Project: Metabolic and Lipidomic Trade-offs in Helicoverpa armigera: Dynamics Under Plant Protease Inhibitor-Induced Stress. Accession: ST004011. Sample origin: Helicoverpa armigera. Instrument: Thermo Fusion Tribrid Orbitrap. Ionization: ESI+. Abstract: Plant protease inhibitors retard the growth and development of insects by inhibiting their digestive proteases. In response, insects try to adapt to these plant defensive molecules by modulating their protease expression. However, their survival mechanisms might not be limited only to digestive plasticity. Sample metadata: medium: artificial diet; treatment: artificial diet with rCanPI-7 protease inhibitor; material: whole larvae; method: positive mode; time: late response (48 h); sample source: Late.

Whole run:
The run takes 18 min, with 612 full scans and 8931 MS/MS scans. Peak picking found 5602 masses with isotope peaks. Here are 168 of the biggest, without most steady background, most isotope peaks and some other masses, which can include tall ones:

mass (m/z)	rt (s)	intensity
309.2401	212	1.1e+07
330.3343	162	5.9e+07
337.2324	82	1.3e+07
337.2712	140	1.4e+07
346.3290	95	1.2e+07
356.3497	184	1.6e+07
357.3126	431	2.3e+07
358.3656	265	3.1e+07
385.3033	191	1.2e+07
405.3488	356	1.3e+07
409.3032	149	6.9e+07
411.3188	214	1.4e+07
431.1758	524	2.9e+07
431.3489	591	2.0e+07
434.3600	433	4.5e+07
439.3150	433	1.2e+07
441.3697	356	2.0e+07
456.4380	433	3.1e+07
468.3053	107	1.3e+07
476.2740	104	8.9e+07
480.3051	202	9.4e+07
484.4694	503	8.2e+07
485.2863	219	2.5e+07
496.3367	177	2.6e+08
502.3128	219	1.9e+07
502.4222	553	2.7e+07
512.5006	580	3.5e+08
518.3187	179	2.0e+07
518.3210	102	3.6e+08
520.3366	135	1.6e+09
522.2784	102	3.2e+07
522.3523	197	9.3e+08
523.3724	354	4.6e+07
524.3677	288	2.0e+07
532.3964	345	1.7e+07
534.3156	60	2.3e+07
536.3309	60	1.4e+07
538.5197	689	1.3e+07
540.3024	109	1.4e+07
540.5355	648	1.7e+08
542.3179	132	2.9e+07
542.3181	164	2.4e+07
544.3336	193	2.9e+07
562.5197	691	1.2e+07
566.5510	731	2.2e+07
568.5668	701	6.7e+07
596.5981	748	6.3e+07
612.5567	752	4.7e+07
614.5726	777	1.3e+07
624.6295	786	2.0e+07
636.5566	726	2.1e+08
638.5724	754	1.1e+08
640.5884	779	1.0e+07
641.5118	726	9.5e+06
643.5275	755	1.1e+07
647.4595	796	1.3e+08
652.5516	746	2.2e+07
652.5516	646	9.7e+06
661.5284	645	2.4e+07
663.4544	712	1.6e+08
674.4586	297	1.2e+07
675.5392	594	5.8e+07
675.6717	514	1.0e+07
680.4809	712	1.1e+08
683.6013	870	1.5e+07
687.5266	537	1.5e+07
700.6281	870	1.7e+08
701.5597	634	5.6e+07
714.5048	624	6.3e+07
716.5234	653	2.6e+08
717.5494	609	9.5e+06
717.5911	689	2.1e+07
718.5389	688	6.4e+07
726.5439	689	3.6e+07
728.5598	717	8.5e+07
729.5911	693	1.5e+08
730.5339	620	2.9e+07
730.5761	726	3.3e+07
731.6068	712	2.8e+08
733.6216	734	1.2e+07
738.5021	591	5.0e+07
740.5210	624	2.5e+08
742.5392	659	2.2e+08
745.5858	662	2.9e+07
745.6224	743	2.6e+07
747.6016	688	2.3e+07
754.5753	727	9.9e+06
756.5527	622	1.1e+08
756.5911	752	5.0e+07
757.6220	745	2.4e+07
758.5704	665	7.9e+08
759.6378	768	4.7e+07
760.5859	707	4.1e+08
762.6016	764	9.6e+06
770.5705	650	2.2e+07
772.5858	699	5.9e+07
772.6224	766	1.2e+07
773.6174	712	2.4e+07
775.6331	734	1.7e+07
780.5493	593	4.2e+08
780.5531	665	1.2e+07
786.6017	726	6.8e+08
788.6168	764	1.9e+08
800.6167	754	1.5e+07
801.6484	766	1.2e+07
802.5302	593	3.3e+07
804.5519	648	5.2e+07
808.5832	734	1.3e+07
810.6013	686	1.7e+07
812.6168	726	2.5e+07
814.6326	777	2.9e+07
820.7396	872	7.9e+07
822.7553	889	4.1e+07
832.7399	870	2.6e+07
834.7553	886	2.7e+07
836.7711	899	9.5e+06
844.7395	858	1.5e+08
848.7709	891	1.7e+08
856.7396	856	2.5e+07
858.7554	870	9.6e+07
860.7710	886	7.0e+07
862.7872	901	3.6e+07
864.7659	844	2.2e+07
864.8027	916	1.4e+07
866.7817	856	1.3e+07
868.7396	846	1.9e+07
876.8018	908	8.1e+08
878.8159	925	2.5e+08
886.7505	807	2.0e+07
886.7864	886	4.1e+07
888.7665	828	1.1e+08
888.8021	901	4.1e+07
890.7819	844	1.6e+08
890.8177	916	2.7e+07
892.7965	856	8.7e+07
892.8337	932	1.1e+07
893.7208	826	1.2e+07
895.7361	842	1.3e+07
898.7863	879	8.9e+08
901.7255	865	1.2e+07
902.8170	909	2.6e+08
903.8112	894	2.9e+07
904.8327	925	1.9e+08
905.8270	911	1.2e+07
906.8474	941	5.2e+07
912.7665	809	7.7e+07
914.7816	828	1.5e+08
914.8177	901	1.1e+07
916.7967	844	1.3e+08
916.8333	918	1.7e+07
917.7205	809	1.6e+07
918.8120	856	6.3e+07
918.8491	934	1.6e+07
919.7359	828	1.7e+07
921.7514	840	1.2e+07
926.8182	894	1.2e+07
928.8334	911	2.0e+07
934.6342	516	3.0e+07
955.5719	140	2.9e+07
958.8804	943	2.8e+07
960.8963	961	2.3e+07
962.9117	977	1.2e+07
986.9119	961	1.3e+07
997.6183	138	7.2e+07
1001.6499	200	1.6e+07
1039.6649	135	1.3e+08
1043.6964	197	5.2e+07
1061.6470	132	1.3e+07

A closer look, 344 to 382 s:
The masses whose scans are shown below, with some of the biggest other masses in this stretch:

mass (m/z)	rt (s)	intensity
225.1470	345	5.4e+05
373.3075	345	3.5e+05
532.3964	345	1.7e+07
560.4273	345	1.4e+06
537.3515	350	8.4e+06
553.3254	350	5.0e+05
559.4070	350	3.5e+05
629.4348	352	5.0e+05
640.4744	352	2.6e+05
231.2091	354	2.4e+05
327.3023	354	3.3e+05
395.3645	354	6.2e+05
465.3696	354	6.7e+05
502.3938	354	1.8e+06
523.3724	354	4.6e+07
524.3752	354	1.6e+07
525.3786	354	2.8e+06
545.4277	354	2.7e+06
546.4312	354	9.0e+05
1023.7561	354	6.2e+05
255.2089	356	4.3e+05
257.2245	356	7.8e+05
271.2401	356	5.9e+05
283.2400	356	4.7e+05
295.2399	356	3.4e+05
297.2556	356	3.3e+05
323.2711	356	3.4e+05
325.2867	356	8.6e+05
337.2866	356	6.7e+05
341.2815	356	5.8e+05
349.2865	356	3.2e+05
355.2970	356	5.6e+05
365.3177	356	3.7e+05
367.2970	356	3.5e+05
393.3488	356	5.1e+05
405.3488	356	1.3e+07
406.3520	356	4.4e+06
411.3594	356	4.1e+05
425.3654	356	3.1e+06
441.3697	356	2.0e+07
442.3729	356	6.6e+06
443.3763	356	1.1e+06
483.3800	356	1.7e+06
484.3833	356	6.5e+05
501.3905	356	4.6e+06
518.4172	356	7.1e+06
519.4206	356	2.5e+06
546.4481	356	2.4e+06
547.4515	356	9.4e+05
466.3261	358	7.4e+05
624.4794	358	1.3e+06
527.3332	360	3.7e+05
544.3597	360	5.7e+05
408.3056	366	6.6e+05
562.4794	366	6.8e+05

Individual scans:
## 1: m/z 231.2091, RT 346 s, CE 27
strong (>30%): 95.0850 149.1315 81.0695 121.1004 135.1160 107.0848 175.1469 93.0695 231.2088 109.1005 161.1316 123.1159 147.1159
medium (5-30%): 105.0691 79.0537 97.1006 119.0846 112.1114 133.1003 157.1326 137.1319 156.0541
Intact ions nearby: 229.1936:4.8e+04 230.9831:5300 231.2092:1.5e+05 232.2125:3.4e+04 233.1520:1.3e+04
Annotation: Ion formula C17H27+; adduct and structure open. (p = 1.00).
Peak assignments: 79.0537 = C6H7+ | 81.0695 = C6H9+ | 93.0695 = C7H9+ | 95.0850 = C7H11+ | 97.1006 = C7H13+ | 105.0691 = C8H9+ | 107.0848 = C8H11+ | 109.1005 = C8H13+ | 119.0846 = C9H11+ | 121.1004 = C9H13+ | 123.1159 = C9H15+ | 133.1003 = C10H13+ | 135.1160 = C10H15+ | 137.1319 = C10H17+ | 147.1159 = C11H15+ | 149.1315 = C11H17+ | 161.1316 = C12H17+ | 175.1469 = C13H19+ | 231.2088 = C17H27+ precursor

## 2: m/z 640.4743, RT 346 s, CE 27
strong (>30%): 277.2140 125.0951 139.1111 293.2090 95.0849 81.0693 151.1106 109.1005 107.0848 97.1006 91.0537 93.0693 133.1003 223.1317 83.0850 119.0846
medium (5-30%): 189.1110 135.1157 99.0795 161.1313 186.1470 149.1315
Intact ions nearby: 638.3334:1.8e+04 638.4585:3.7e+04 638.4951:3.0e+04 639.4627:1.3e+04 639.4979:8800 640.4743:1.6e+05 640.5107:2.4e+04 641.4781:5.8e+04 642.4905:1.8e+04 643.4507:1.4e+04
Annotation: Ion formula probably C36H66NO8+. (p = 0.51).
Peak assignments: 81.0693 = C6H9+ | 83.0850 = C6H11+ | 91.0537 = C7H7+ | 93.0693 = C7H9+ | 95.0849 = C7H11+ | 97.1006 = C7H13+ | 99.0795 = C6H11O+ | 107.0848 = C8H11+ | 109.1005 = C8H13+ | 119.0846 = C9H11+ | 125.0951 = C8H13O+ | 133.1003 = C10H13+ | 135.1157 = C10H15+ | 139.1111 = C9H15O+ | 149.1315 = C11H17+ | 151.1106 = C10H15O+ | 161.1313 = C12H17+ | 186.1470 = C10H20NO2+ | 189.1110 = C9H17O4+ | 223.1317 = C13H19O3+ | 277.2140 = C18H29O2+ | 293.2090 = C18H29O3+

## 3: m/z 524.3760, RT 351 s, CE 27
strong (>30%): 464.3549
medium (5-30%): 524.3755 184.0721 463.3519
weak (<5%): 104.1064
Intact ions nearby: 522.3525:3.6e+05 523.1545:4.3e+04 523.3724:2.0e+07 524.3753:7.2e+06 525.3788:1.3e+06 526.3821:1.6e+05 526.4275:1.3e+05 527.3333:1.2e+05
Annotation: Ion formula C32H52NaO4+; adduct and structure open. The selected precursor is its M+1 isotope peak.

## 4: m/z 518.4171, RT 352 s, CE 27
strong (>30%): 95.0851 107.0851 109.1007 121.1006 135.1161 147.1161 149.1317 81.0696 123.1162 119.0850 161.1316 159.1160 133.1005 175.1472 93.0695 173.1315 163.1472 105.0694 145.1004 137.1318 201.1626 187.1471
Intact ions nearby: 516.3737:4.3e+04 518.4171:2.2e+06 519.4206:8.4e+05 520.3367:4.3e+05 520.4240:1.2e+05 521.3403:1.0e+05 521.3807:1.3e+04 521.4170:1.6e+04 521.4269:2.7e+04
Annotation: Likely formula C32H52O4 ([M+NH4]+, ion C32H56NO4+). (p = 0.98).
Peak assignments: 81.0696 = C6H9+ | 93.0695 = C7H9+ | 95.0851 = C7H11+ | 105.0694 = C8H9+ | 107.0851 = C8H11+ | 109.1007 = C8H13+ | 119.0850 = C9H11+ | 121.1006 = C9H13+ | 123.1162 = C9H15+ | 133.1005 = C10H13+ | 135.1161 = C10H15+ | 137.1318 = C10H17+ | 145.1004 = C11H13+ | 147.1161 = C11H15+ | 149.1317 = C11H17+ | 159.1160 = C12H15+ | 161.1316 = C12H17+ | 163.1472 = C12H19+ | 173.1315 = C13H17+ | 175.1472 = C13H19+ | 187.1471 = C14H19+ | 201.1626 = C15H21+

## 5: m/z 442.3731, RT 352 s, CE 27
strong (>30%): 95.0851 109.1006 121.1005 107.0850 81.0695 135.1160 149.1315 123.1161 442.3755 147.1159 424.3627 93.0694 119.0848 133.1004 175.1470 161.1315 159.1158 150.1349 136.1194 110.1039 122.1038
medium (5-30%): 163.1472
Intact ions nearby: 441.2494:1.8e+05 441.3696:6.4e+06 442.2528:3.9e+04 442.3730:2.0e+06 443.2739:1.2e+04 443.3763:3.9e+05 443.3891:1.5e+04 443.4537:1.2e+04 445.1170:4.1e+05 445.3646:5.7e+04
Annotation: Ion formula C30H49O2+; adduct and structure open. The selected precursor is its M+1 isotope peak. (p = 0.98)

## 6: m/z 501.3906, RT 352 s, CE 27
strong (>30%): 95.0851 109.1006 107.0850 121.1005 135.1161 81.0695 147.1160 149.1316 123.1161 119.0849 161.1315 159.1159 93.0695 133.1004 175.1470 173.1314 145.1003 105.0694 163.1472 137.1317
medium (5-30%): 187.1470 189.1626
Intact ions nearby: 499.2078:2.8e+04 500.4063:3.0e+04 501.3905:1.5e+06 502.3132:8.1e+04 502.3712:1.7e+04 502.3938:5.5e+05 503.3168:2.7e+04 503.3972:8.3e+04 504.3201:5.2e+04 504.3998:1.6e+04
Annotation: Comes out with scan 4, and together they fit one molecule, C32H52O4, as [M+NH4]+ there and [M+H]+ here. That would make the ion C32H53O4+.
Peak assignments: 81.0695 = C6H9+ | 93.0695 = C7H9+ | 95.0851 = C7H11+ | 105.0694 = C8H9+ | 107.0850 = C8H11+ | 109.1006 = C8H13+ | 119.0849 = C9H11+ | 121.1005 = C9H13+ | 123.1161 = C9H15+ | 133.1004 = C10H13+ | 135.1161 = C10H15+ | 137.1317 = C10H17+ | 145.1003 = C11H13+ | 147.1160 = C11H15+ | 149.1316 = C11H17+ | 159.1159 = C12H15+ | 161.1315 = C12H17+ | 163.1472 = C12H19+ | 173.1314 = C13H17+ | 175.1470 = C13H19+ | 187.1470 = C14H19+ | 189.1626 = C14H21+

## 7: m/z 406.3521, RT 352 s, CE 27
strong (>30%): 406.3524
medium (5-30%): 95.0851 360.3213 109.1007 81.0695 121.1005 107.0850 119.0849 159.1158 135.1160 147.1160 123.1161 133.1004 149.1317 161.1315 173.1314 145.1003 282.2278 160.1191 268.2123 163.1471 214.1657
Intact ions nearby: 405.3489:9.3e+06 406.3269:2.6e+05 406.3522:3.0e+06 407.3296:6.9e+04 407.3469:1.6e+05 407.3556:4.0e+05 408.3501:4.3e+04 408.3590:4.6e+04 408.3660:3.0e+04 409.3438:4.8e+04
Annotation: Ion formula probably C30H45+. The selected precursor is its M+1 isotope peak. (p = 0.75)

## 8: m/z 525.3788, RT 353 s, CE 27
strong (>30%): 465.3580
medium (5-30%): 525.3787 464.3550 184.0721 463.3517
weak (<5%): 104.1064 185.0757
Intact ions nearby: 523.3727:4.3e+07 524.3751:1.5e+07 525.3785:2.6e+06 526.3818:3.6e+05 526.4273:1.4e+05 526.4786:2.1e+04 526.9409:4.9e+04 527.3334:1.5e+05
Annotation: Ion formula probably C32H52NaO4+. The selected precursor is its M+2 isotope peak.

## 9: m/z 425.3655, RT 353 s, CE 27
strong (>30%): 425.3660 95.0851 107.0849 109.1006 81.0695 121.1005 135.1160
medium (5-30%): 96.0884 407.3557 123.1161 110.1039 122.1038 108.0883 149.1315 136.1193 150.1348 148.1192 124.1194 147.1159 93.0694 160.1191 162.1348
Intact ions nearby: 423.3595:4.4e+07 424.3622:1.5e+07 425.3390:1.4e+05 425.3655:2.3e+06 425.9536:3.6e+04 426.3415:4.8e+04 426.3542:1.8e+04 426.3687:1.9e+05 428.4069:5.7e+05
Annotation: Ranked ion formulas (unconfirmed): C26H49O4+, score 0.40. Small ions: 109.1006 C8H13+, 95.0851 C7H11+, 93.0694 C7H9+, 81.0695 C6H9+.

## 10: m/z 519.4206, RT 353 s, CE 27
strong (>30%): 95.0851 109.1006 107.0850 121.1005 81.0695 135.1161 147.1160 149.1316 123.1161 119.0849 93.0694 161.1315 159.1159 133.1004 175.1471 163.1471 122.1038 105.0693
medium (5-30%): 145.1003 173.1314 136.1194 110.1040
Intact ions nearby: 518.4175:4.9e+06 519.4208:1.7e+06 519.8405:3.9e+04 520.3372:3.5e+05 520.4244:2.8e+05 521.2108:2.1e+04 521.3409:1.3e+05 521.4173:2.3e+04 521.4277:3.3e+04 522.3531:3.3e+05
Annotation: Formula only (level 4): C36H54O2, [M+H]+.
Peak assignments: 81.0695 = C6H9+ | 93.0694 = C7H9+ | 95.0851 = C7H11+ | 105.0693 = C8H9+ | 107.0850 = C8H11+ | 109.1006 = C8H13+ | 119.0849 = C9H11+ | 121.1005 = C9H13+ | 123.1161 = C9H15+ | 133.1004 = C10H13+ | 135.1161 = C10H15+ | 145.1003 = C11H13+ | 147.1160 = C11H15+ | 149.1316 = C11H17+ | 159.1159 = C12H15+ | 161.1315 = C12H17+ | 163.1471 = C12H19+ | 173.1314 = C13H17+ | 175.1471 = C13H19+

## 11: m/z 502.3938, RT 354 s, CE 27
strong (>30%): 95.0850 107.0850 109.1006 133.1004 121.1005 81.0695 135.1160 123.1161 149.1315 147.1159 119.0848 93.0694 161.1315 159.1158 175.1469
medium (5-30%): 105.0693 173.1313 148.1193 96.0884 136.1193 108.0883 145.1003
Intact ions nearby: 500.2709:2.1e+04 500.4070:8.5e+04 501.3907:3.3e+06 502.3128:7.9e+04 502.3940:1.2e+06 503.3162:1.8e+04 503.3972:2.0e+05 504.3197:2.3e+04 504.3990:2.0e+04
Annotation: Ion formula probably C32H53O4+. The selected precursor is its M+1 isotope peak. (p = 0.89)

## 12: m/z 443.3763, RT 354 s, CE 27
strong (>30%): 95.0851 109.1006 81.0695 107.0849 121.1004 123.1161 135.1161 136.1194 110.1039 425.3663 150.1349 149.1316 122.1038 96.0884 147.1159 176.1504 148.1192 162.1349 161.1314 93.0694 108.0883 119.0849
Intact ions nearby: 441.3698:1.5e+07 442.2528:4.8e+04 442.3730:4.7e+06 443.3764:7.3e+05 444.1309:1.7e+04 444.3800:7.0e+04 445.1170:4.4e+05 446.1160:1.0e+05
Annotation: Ion formula probably C30H49O2+. The selected precursor is its M+2 isotope peak. (p = 0.69)

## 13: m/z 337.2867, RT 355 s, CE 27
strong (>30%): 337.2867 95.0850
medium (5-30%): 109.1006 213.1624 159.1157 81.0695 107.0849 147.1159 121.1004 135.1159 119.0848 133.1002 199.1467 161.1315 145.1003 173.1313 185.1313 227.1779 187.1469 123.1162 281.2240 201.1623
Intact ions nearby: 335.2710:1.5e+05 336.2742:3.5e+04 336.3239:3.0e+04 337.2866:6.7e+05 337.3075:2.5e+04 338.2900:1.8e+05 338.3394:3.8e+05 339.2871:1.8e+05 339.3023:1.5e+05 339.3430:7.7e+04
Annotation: Ion formula probably C25H37+. (p = 0.53).
Peak assignments: 81.0695 = C6H9+ | 95.0850 = C7H11+ | 107.0849 = C8H11+ | 109.1006 = C8H13+ | 119.0848 = C9H11+ | 121.1004 = C9H13+ | 123.1162 = C9H15+ | 133.1002 = C10H13+ | 135.1159 = C10H15+ | 145.1003 = C11H13+ | 147.1159 = C11H15+ | 159.1157 = C12H15+ | 161.1315 = C12H17+ | 173.1313 = C13H17+ | 185.1313 = C14H17+ | 187.1469 = C14H19+ | 199.1467 = C15H19+ | 201.1623 = C15H21+ | 213.1624 = C16H21+ | 227.1779 = C17H23+ | 281.2240 = C21H29+ | 337.2867 = C25H37+ precursor

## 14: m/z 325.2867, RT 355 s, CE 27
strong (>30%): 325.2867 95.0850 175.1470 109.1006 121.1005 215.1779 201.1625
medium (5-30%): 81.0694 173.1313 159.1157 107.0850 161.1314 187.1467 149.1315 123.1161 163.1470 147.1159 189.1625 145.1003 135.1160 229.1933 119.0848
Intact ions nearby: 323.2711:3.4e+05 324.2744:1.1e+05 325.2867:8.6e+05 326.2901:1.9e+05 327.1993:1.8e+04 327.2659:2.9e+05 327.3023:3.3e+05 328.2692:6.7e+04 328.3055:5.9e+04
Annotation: Ion formula C24H37+; adduct and structure open. This scan alone may not settle the call. (p = 0.91).
Peak assignments: 81.0694 = C6H9+ | 95.0850 = C7H11+ | 107.0850 = C8H11+ | 109.1006 = C8H13+ | 119.0848 = C9H11+ | 121.1005 = C9H13+ | 123.1161 = C9H15+ | 135.1160 = C10H15+ | 145.1003 = C11H13+ | 147.1159 = C11H15+ | 149.1315 = C11H17+ | 159.1157 = C12H15+ | 161.1314 = C12H17+ | 163.1470 = C12H19+ | 173.1313 = C13H17+ | 175.1470 = C13H19+ | 187.1467 = C14H19+ | 189.1625 = C14H21+ | 201.1625 = C15H21+ | 215.1779 = C16H23+ | 229.1933 = C17H25+ | 325.2867 = C24H37+ precursor

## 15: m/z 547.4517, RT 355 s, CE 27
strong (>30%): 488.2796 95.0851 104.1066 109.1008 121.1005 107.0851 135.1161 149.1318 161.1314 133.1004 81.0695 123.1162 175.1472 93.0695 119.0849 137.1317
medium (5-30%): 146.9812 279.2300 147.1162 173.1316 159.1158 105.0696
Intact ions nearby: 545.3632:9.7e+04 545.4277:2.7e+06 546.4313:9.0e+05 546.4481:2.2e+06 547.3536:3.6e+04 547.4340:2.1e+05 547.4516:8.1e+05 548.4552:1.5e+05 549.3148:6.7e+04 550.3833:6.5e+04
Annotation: Small ions: 149.1318 C11H17+, 147.1162 C11H15+, 135.1161 C10H15+, 123.1162 C9H15+, 121.1005 C9H13+, 119.0849 C9H11+, 109.1008 C8H13+, 107.0851 C8H11+, 105.0696 C8H9+, 104.1066 C5H14NO+, 95.0851 C7H11+, 93.0695 C7H9+, 81.0695 C6H9+. Often a marker: 104.1066 (choline); isomers are possible.

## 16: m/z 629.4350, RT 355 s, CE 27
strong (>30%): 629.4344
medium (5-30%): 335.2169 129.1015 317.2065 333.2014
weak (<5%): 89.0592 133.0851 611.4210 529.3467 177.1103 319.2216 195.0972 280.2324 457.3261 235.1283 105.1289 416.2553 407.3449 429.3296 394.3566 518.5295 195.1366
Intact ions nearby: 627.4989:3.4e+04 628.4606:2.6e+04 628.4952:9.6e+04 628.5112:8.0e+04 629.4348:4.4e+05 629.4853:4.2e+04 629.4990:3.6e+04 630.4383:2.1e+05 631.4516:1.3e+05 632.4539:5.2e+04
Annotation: Ranked ion formulas (unconfirmed): C33H61N2O9+, score 0.69. If right, neutral C33H60N2O9, [M+H]+. Assuming C33H61N2O9+: assigned ions: 611.4210 C33H59N2O8+, 457.3261 C24H45N2O6+, 429.3296 C23H45N2O5+, 407.3449 C21H47N2O5+, 319.2216 C15H31N2O5+, 235.1283 C9H19N2O5+, 195.0972 C6H15N2O5+, 129.1015 C6H13N2O+. Neutral losses: H2O to 611.4210.

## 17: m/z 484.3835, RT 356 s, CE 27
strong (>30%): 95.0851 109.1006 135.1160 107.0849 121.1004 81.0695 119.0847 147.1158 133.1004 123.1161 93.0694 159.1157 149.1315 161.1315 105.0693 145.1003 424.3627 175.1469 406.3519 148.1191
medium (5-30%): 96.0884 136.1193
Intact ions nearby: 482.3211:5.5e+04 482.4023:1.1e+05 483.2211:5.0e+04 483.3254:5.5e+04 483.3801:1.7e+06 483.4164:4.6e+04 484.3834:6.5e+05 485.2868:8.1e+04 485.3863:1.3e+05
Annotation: Likely formula C32H50O3 ([M+H]+, ion C32H51O3+). (p = 0.85) Likely class: Prenol lipids. The selected precursor is its M+1 isotope peak.

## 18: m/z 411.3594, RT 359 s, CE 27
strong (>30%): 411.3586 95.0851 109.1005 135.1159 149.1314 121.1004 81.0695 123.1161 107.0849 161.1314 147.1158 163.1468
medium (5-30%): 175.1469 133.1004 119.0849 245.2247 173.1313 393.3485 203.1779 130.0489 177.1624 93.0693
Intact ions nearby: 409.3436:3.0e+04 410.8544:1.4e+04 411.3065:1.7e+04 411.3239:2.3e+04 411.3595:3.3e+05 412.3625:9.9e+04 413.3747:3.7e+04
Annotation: Likely formula C29H46O ([M+H]+, ion C29H47O+). (p = 0.82). Likely class: Steroids and steroid derivatives.
Peak assignments: 81.0695 = C6H9+ | 93.0693 = C7H9+ | 95.0851 = C7H11+ | 107.0849 = C8H11+ | 109.1005 = C8H13+ | 119.0849 = C9H11+ | 121.1004 = C9H13+ | 123.1161 = C9H15+ | 133.1004 = C10H13+ | 135.1159 = C10H15+ | 147.1158 = C11H15+ | 149.1314 = C11H17+ | 161.1314 = C12H17+ | 163.1468 = C12H19+ | 173.1313 = C13H17+ | 175.1469 = C13H19+ | 177.1624 = C13H21+ | 203.1779 = C15H23+ | 245.2247 = C18H29+ | 393.3485 = C29H45+ | 411.3586 = C29H47O+ precursor

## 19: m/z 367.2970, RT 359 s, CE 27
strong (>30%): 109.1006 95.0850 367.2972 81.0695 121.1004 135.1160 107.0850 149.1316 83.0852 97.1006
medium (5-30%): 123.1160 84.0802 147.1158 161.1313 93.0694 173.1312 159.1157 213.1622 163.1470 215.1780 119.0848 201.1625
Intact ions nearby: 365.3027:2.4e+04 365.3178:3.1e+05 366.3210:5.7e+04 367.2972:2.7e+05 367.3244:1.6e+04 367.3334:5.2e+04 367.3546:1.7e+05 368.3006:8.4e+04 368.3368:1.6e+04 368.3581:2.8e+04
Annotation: Ranked ion formulas (unconfirmed): C21H39N2O3+, score 0.28. Small ions: 109.1006 C8H13+, 107.0850 C8H11+, 97.1006 C7H13+, 84.0802 C5H10N+, 83.0852 C6H11+, 81.0695 C6H9+. Often a marker: 84.0802 (lysine or pipecolate immonium); isomers are possible.

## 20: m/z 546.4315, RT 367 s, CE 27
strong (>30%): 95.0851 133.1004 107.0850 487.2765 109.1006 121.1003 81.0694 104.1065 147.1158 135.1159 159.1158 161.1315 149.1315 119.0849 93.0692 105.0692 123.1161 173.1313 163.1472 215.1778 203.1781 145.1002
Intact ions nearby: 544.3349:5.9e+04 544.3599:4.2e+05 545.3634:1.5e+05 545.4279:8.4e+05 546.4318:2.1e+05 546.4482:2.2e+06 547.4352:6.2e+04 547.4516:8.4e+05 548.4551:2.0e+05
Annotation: Ranked ion formulas (unconfirmed): C37H56NO2+, score 0.40; C30H60NO7+, score 0.09. Small ions: 119.0849 C9H11+, 109.1006 C8H13+, 107.0850 C8H11+, 104.1065 C5H14NO+, 95.0851 C7H11+. Often a marker: 104.1065 (choline); isomers are possible. The spectrum may be mixed.

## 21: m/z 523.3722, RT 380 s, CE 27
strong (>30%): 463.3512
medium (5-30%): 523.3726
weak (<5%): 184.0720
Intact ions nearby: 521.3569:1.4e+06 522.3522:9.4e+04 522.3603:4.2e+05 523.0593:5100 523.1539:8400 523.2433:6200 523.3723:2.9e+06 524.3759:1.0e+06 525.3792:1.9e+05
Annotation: This mass peaks at the same time as that of scan 4, and together they fit one molecule, C32H52O4, as [M+NH4]+ there and [M+Na]+ here. The ion is then C32H52NaO4+.
Peak assignments: 463.3512 = C30H48NaO2+ | 523.3726 = C32H52NaO4+ precursor

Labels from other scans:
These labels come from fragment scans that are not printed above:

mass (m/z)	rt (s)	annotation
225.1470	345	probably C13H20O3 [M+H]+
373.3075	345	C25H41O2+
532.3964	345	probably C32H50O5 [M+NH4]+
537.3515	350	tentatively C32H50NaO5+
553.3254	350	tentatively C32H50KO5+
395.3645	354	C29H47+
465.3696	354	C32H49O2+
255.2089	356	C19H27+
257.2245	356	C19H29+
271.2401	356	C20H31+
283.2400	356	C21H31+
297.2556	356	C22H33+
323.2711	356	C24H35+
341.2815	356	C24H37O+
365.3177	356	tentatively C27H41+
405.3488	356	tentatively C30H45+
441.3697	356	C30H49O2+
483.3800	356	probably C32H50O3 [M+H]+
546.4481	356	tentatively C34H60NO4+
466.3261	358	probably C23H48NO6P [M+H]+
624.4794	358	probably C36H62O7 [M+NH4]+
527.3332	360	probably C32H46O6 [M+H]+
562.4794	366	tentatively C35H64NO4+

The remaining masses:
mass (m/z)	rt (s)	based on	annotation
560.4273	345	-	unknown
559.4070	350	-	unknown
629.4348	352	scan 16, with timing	probably [M+Na]+ of the molecule that gives 624.4794 (C36H62O7)
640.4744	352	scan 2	tentatively C36H66NO8+
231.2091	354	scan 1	C17H27+
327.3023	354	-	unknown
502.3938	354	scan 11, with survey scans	probably an isotope peak of 501.3905
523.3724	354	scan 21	probably C32H52O4 [M+Na]+
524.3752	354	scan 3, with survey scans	probably an isotope peak of 523.3724
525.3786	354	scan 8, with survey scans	probably an isotope peak of 523.3724
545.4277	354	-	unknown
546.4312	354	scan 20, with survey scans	probably an isotope peak of 545.4277
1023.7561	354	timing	probably [2M+Na]+ of the molecule that gives 523.3724 (C32H52O4)
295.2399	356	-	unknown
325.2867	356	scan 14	probably C24H37+
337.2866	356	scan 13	tentatively C25H37+
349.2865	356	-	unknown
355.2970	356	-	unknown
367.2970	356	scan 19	unknown
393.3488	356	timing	probably [M+H-H2O]+ of the molecule that gives 411.3594 (C29H46O)
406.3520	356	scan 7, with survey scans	probably an isotope peak of 405.3488
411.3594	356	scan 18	probably C29H46O [M+H]+
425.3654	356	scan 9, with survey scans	probably an isotope peak of 423.3593
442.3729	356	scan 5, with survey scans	probably an isotope peak of 441.3697
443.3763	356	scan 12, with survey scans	probably an isotope peak of 441.3697
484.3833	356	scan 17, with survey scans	probably an isotope peak of 483.3800
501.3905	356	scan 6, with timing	probably [M+H]+ of the molecule that gives 523.3724 (C32H52O4)
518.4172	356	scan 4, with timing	probably [M+NH4]+ of the molecule that gives 523.3724 (C32H52O4)
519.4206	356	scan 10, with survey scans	probably an isotope peak of 518.4172, and not the ion that its scan alone suggests
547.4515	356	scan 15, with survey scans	probably an isotope peak of 546.4481
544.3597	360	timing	probably [M+NH4]+ of the molecule that gives 527.3332 (C32H46O6)
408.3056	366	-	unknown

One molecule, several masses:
- At 354 s, 4 masses probably come from one molecule, C32H52O4: 523.3724 [M+Na]+, 501.3905 [M+H]+, 518.4172 [M+NH4]+ and 1023.7561 [2M+Na]+.
- At 356 s, 2 masses probably come from one molecule, C29H46O: 411.3594 [M+H]+ and 393.3488 [M+H-H2O]+.
- At 358 s, 2 masses probably come from one molecule, C36H62O7: 624.4794 [M+NH4]+ and 629.4348 [M+Na]+.
- At 360 s, 2 masses probably come from one molecule, C32H46O6: 527.3332 [M+H]+ and 544.3597 [M+NH4]+.